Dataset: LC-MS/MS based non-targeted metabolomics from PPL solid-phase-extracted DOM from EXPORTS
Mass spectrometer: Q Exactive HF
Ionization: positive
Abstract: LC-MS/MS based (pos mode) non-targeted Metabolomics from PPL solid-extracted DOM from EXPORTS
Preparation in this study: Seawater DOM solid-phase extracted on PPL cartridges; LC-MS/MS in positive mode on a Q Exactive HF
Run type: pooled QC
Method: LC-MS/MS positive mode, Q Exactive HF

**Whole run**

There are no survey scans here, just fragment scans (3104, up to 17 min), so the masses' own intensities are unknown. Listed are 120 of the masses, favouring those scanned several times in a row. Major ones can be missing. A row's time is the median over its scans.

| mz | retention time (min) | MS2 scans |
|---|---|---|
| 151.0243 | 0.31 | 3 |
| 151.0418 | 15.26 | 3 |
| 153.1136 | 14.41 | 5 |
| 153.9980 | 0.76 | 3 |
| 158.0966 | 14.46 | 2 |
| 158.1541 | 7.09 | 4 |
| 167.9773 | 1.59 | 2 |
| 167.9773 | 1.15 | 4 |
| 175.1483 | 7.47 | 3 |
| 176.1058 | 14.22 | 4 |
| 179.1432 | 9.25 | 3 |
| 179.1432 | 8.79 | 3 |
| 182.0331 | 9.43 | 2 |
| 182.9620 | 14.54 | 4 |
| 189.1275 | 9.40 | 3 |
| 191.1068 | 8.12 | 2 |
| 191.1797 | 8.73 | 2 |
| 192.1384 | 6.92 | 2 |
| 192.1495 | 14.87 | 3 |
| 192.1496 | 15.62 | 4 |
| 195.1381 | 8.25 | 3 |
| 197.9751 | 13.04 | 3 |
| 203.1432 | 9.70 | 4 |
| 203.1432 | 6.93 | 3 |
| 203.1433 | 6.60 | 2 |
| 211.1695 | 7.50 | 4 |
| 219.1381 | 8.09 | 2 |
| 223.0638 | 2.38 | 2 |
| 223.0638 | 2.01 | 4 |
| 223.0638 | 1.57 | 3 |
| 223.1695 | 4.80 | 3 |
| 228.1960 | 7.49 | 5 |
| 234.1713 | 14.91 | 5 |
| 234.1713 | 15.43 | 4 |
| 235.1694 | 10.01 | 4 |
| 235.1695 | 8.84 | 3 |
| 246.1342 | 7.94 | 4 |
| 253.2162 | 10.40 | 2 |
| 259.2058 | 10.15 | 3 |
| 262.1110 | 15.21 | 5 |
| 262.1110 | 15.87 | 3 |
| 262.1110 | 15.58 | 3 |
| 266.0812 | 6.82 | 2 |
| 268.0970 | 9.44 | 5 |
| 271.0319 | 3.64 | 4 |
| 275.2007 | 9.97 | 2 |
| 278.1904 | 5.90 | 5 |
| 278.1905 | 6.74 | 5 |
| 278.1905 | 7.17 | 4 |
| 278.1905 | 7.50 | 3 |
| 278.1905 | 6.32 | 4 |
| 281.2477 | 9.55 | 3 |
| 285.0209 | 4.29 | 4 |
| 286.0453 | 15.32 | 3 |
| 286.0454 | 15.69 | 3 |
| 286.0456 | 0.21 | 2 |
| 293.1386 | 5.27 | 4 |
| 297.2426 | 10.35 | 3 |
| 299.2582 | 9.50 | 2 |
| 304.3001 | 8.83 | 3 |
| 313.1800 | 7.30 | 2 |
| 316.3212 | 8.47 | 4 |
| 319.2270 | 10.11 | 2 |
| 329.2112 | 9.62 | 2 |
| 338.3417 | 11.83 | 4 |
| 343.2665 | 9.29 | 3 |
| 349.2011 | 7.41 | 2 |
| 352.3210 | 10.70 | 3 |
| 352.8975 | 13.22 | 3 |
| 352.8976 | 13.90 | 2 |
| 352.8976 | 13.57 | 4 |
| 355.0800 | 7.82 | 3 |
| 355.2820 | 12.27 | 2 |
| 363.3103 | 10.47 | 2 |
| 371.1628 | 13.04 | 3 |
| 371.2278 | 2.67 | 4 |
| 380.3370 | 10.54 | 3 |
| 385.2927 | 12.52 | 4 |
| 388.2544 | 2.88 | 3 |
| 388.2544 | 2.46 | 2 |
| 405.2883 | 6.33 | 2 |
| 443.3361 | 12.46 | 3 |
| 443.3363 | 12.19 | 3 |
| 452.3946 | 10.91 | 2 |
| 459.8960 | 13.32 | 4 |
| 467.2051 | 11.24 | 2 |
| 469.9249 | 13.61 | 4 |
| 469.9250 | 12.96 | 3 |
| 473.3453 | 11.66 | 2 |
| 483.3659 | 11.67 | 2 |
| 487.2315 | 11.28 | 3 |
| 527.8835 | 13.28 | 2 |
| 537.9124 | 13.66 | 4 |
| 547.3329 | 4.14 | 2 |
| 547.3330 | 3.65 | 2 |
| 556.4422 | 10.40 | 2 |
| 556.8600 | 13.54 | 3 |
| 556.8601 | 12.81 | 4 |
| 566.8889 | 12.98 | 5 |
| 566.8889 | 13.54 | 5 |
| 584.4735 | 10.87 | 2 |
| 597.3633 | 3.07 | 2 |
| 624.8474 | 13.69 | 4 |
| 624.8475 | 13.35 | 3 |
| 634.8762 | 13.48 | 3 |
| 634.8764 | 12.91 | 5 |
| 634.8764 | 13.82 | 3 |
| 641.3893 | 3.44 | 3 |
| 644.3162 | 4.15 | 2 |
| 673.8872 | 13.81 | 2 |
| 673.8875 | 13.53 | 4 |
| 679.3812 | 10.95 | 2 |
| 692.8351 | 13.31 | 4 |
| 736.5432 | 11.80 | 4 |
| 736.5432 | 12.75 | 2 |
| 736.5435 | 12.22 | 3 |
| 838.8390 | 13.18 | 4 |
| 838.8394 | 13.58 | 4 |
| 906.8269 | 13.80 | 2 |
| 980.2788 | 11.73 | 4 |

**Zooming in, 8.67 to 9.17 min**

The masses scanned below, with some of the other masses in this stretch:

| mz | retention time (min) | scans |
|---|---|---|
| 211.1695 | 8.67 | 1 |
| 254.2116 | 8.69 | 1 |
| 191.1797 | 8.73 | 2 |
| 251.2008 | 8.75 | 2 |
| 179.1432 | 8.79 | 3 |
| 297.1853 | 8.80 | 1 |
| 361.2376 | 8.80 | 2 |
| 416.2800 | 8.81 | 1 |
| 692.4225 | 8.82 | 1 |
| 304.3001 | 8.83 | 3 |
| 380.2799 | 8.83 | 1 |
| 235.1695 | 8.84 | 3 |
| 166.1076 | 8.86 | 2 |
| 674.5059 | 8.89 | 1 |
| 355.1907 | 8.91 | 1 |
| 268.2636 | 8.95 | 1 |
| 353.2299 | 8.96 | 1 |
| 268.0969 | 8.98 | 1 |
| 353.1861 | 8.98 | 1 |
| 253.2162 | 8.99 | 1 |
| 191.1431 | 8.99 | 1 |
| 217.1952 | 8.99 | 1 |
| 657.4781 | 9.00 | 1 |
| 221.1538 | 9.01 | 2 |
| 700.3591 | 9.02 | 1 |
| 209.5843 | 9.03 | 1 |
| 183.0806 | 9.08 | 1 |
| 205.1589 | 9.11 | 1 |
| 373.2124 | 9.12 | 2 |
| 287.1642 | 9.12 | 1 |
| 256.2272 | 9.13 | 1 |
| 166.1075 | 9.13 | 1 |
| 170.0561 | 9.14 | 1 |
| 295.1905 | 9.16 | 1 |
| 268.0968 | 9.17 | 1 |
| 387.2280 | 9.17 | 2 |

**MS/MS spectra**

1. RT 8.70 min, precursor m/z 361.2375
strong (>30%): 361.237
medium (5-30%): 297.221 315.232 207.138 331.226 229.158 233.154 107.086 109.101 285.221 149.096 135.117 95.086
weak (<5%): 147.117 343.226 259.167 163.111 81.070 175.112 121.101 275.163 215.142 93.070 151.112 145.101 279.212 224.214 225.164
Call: Ion C22H33O4+, likely [M+H]+ of C22H32O4; structure open. Confidence 0.84.
Peaks: 81.070: C6H9+; 93.070: C7H9+; 95.086: C7H11+; 107.086: C8H11+; 109.101: C8H13+; 121.101: C9H13+; 135.117: C10H15+; 145.101: C11H13+; 147.117: C11H15+; 149.096: C10H13O+; 151.112: C10H15O+; 175.112: C12H15O+; 207.138: C13H19O2+; 225.164: C17H21+; 233.154: C15H21O2+; 279.212: C21H27+; 285.221: C20H29O+ loss of C2H4O3; 315.232: C21H31O2+ loss of CH2O2; 361.237: C22H33O4+ precursor
Possible structures for C22H32O4 [M+H]+ (probability): CC(C(=O)O)C1CCC2C3CCC4CC5CCC4(C)C3(O5)C(=O)CC12C: 0.08; C=C1OCCC12CCC1(O2)C(C)CC(C)C2C3(C)CCCC21COC3=O: 0.04; none of these: 0.88

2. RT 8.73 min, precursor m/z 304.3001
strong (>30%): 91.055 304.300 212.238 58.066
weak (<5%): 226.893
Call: [M]+ of C21H38N: Benzododecinium, CCCCCCCCCCCC[N+](C)(C)Cc1ccccc1, or an isomer much like it. Confidence 0.97. Class: Benzene and substituted derivatives.
Peaks: 58.066: C3H8N+; 91.055: C7H7+; 212.238: C14H30N+ loss of C7H8; 304.300: C21H38N+ precursor

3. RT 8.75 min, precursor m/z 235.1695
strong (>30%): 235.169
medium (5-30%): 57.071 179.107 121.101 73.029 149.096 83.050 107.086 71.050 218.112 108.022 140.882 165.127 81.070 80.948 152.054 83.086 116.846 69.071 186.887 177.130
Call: Composition C15H23O2+; not identified further. Confidence 0.99.
Peaks: 57.071: C4H9+; 69.071: C5H9+; 71.050: C4H7O+; 73.029: C3H5O2+; 81.070: C6H9+; 83.050: C5H7O+; 83.086: C6H11+; 107.086: C8H11+; 108.022: C6H4O2+•; 121.101: C9H13+; 149.096: C10H13O+ loss of C5H10O; 165.127: C11H17O+ loss of C4H6O; 179.107: C11H15O2+ loss of C4H8; 235.169: C15H23O2+ precursor

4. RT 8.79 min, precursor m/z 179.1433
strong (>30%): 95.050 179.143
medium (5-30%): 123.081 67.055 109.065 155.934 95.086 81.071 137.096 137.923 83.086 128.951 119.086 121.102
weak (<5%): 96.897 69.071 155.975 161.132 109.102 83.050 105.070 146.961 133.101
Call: Composition C12H19O+; not identified further. Confidence 1.00.
Peaks: 67.055: C5H7+; 69.071: C5H9+; 81.071: C6H9+ loss of C6H10O; 83.086: C6H11+ loss of C6H8O; 95.050: C6H7O+ loss of C6H12; 95.086: C7H11+ loss of C5H8O; 109.065: C7H9O+ loss of C5H10; 119.086: C9H11+ loss of C3H8O; 121.102: C9H13+ loss of C3H6O; 123.081: C8H11O+ loss of C4H8; 137.096: C9H13O+ loss of C3H6; 161.132: C12H17+ loss of H2O; 179.143: C12H19O+ precursor

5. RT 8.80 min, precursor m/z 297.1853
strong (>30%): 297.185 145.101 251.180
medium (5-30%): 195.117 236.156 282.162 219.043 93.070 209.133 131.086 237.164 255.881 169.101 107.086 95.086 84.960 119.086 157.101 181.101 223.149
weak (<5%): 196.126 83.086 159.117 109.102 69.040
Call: Composition C20H25O2+; not identified further. Confidence 1.00. Class: Prenol lipids.
Peaks: 83.086: C6H11+; 93.070: C7H9+; 95.086: C7H11+; 107.086: C8H11+; 109.102: C8H13+; 119.086: C9H11+; 131.086: C10H11+; 145.101: C11H13+; 157.101: C12H13+; 159.117: C12H15+; 169.101: C13H13+; 181.101: C14H13+; 195.117: C15H15+; 209.133: C16H17+ loss of C4H8O2; 223.149: C17H19+ loss of C3H6O2; 236.156: C18H20+•; 237.164: C18H21+ loss of C2H4O2; 251.180: C19H23+ loss of CH2O2; 282.162: C19H22O2+•; 297.185: C20H25O2+ precursor

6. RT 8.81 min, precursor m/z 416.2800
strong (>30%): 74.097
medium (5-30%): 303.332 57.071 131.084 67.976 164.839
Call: Tentative composition C25H38NO4+. Confidence 0.54.
Peaks: 57.071: C4H9+; 74.097: C4H12N+

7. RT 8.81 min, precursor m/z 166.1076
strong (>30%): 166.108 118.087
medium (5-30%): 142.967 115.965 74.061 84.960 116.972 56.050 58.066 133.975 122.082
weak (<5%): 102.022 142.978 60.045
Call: Composition C6H16NO4+; not identified further. Confidence 0.93.
Peaks: 56.050: C3H6N+; 58.066: C3H8N+; 74.061: C3H8NO+ loss of C3H8O3; 118.087: C5H12NO2+ loss of CH4O2; 122.082: C4H12NO3+ loss of C2H4O; 166.108: C6H16NO4+ precursor
Possible structures for C6H15NO4 [M+H]+ (probability): 2-hydroxy-N,N-bis(2-hydroxyethyl)ethanamine oxide, [O-][N+](CCO)(CCO)CCO: 0.48; none of these: 0.52

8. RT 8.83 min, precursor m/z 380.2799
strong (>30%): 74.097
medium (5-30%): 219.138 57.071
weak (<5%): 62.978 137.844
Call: Composition C22H38NO4+; not identified further. Confidence 0.97.
Peaks: 57.071: C4H9+; 74.097: C4H12N+; 219.138: C14H19O2+

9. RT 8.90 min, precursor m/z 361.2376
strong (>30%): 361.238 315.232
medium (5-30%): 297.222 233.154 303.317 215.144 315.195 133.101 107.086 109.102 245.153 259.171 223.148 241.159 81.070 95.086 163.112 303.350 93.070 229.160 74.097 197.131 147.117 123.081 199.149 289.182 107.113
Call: Ion C22H33O4+, likely [M+H]+ of C22H32O4; structure open. Confidence 0.84.
Peaks: 81.070: C6H9+; 93.070: C7H9+; 95.086: C7H11+; 107.086: C8H11+; 109.102: C8H13+; 123.081: C8H11O+; 133.101: C10H13+; 147.117: C11H15+; 163.112: C11H15O+; 199.149: C15H19+; 215.144: C15H19O+; 229.160: C16H21O+; 233.154: C15H21O2+; 241.159: C17H21O+; 259.171: C17H23O2+; 297.222: C21H29O+ loss of CH2O2 + H2O; 315.232: C21H31O2+ loss of CH2O2; 361.238: C22H33O4+ precursor
Possible structures for C22H32O4 [M+H]+ (probability): CC(C(=O)O)C1CCC2C3CCC4CC5CCC4(C)C3(O5)C(=O)CC12C: 0.07; CC(C(=O)O)C1CCC2C3CCC4CC(=O)CCC4(C)C3C(=O)CC12C: 0.05; none of these: 0.88

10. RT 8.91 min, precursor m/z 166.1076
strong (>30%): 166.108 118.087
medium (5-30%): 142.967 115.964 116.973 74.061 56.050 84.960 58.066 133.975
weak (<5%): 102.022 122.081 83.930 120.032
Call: Composition C6H16NO4+; not identified further. Confidence 0.93.
Peaks: 56.050: C3H6N+; 58.066: C3H8N+; 74.061: C3H8NO+ loss of C3H8O3; 118.087: C5H12NO2+ loss of CH4O2; 122.081: C4H12NO3+ loss of C2H4O; 166.108: C6H16NO4+ precursor
Possible structures for C6H15NO4 [M+H]+ (probability): 2-hydroxy-N,N-bis(2-hydroxyethyl)ethanamine oxide, [O-][N+](CCO)(CCO)CCO: 0.48; none of these: 0.52

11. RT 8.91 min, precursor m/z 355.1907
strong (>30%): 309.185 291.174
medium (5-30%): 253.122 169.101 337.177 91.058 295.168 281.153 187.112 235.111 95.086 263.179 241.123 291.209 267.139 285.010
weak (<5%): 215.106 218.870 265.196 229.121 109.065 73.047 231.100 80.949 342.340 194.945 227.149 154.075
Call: Composition C22H27O4+; not identified further. Confidence 0.99.
Peaks: 95.086: C7H11+; 169.101: C13H13+; 187.112: C13H15O+; 241.123: C16H17O2+; 253.122: C17H17O2+; 267.139: C18H19O2+ loss of C4H8O2; 309.185: C21H25O2+ loss of CH2O2

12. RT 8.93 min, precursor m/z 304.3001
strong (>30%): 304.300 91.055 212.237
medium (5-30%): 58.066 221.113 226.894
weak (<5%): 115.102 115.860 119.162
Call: [M]+ of C21H38N: Benzododecinium, CCCCCCCCCCCC[N+](C)(C)Cc1ccccc1, or an isomer much like it. Confidence 0.96. Class: Benzene and substituted derivatives.
Peaks: 58.066: C3H8N+; 91.055: C7H7+; 212.237: C14H30N+ loss of C7H8; 304.300: C21H38N+ precursor

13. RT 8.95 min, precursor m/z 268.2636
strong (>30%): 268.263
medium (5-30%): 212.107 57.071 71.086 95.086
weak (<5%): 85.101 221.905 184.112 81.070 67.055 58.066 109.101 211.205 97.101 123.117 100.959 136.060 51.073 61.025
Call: Ion C17H34NO+, likely [M+H]+ of C17H33NO; structure open. Confidence 0.79.
Peaks: 57.071: C4H9+; 58.066: C3H8N+; 67.055: C5H7+; 71.086: C5H11+; 81.070: C6H9+; 85.101: C6H13+; 95.086: C7H11+; 97.101: C7H13+; 109.101: C8H13+; 123.117: C9H15+; 268.263: C17H34NO+ precursor

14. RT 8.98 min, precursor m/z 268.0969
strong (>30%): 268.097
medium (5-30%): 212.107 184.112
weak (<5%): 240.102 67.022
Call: Composition C16H14NO3+; not identified further. Confidence 1.00. Class: Coumarins and derivatives.
Peaks: 184.112: C13H14N+ loss of C3O3; 212.107: C14H14NO+ loss of C2O2; 240.102: C15H14NO2+ loss of CO; 268.097: C16H14NO3+ precursor

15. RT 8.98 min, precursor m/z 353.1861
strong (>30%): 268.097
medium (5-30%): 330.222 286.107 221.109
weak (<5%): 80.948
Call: Ion C21H25N2O3+, likely [M+H]+ of C21H24N2O3; structure open. Confidence 0.90.
Peaks: 268.097: C16H14NO3+ loss of C5H11N
Possible structures for C21H24N2O3 [M+H]+ (probability): methyl 4-[[3-(piperidin-1-ylmethyl)benzoyl]amino]benzoate, COC(=O)c1ccc(NC(=O)c2cccc(CN3CCCCC3)c2)cc1: 0.07; methyl 4-[[4-(piperidin-1-ylmethyl)benzoyl]amino]benzoate, COC(=O)c1ccc(NC(=O)c2ccc(CN3CCCCC3)cc2)cc1: 0.03; none of these: 0.90

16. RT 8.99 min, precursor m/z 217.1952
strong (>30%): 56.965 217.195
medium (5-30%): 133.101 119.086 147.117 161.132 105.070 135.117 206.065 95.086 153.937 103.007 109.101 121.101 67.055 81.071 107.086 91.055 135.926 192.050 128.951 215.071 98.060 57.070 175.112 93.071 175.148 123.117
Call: Composition C16H25+; not identified further. Confidence 1.00.
Peaks: 57.070: C4H9+; 67.055: C5H7+; 81.071: C6H9+; 91.055: C7H7+; 93.071: C7H9+; 95.086: C7H11+; 105.070: C8H9+; 107.086: C8H11+; 109.101: C8H13+; 119.086: C9H11+ loss of C7H14; 121.101: C9H13+ loss of C7H12; 123.117: C9H15+ loss of C7H10; 133.101: C10H13+ loss of C6H12; 135.117: C10H15+ loss of C6H10; 147.117: C11H15+ loss of C5H10; 161.132: C12H17+ loss of C4H8; 175.148: C13H19+ loss of C3H6; 217.195: C16H25+ precursor

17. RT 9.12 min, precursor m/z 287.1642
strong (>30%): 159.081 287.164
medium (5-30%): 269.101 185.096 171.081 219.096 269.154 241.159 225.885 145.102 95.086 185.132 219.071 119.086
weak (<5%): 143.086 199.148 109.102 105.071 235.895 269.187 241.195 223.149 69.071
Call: Ion C18H23O3+, likely [M+H]+ of C18H22O3; structure open. Confidence 0.94. Class: Prenol lipids.
Peaks: 95.086: C7H11+; 105.071: C8H9+; 109.102: C8H13+; 119.086: C9H11+; 143.086: C11H11+; 145.102: C11H13+; 159.081: C11H11O+; 171.081: C12H11O+; 185.096: C13H13O+; 199.148: C15H19+ loss of C3H4O3; 241.159: C17H21O+ loss of CH2O2; 269.154: C18H21O2+ loss of H2O; 287.164: C18H23O3+ precursor
Possible structures for C18H22O3 [M+H]+ (probability): Cc1ccc2c(c1)C(=O)CC1C(C)(C(=O)O)CCCC21C: 0.31; Cc1ccc2c(c1)C1(C)CCCC(C)(C(=O)O)C1CC2=O (in silico): 0.04; C=C1CC2C(C)(C(=O)O)CCCC2(C)c2cc(O)ccc21: 0.04; none of these: 0.61

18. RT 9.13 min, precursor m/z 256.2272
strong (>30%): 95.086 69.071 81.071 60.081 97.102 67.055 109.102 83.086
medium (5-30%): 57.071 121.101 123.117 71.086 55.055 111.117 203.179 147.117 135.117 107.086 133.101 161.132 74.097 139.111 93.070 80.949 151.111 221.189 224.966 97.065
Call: Composition C15H30NO2+; not identified further. Confidence 1.00.
Peaks: 55.055: C4H7+; 57.071: C4H9+; 67.055: C5H7+; 69.071: C5H9+; 71.086: C5H11+; 81.071: C6H9+; 83.086: C6H11+; 93.070: C7H9+; 95.086: C7H11+; 97.065: C6H9O+; 97.102: C7H13+; 107.086: C8H11+; 109.102: C8H13+; 111.117: C8H15+; 121.101: C9H13+; 123.117: C9H15+; 133.101: C10H13+; 135.117: C10H15+; 139.111: C9H15O+; 161.132: C12H17+; 203.179: C15H23+ loss of 2 H2O + NH3

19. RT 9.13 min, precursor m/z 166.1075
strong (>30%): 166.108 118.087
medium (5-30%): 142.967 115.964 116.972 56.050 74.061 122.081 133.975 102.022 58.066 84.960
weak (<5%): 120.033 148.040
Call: Composition C6H16NO4+; not identified further. Confidence 0.93.
Peaks: 56.050: C3H6N+; 58.066: C3H8N+; 74.061: C3H8NO+ loss of C3H8O3; 118.087: C5H12NO2+ loss of CH4O2; 122.081: C4H12NO3+ loss of C2H4O; 166.108: C6H16NO4+ precursor
Possible structures for C6H15NO4 [M+H]+ (probability): 2-hydroxy-N,N-bis(2-hydroxyethyl)ethanamine oxide, [O-][N+](CCO)(CCO)CCO: 0.48; none of these: 0.52

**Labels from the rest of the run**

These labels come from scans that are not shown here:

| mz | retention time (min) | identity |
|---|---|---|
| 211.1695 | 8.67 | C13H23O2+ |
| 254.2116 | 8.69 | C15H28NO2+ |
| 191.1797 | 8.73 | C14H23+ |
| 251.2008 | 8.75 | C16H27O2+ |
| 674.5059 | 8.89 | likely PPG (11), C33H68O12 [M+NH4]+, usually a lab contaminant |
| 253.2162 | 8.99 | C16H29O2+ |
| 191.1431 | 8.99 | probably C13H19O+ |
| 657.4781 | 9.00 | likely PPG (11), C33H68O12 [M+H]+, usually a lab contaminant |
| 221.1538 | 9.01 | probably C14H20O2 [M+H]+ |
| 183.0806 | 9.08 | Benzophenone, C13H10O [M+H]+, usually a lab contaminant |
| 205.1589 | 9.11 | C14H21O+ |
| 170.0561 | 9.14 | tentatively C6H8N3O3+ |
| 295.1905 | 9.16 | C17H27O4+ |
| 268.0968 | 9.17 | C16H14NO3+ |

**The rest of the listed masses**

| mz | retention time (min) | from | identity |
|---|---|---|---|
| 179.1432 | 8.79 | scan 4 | C12H19O+ |
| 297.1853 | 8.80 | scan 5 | C20H25O2+ |
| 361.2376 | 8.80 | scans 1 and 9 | probably C22H32O4 [M+H]+ |
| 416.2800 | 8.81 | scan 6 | tentatively C25H38NO4+ |
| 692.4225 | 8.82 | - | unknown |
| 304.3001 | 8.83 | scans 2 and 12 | Benzododecinium or an isomer, C21H38N [M]+, usually a lab contaminant |
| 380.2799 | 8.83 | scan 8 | C22H38NO4+ |
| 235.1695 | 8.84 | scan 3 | C15H23O2+ |
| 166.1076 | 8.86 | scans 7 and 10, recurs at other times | C6H16NO4+ (perhaps background, or a peak's tail) |
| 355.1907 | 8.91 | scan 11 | C22H27O4+ |
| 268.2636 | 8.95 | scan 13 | probably C17H33NO [M+H]+ |
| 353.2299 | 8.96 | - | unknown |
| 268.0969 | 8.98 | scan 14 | C16H14NO3+ |
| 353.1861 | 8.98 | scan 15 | probably C21H24N2O3 [M+H]+ |
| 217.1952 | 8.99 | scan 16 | C16H25+ |
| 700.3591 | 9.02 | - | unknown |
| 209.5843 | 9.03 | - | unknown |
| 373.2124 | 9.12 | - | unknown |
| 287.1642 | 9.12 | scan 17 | probably C18H22O3 [M+H]+ |
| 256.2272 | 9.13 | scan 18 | C15H30NO2+ |
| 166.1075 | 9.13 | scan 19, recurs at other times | C6H16NO4+ (perhaps background, or a peak's tail) |
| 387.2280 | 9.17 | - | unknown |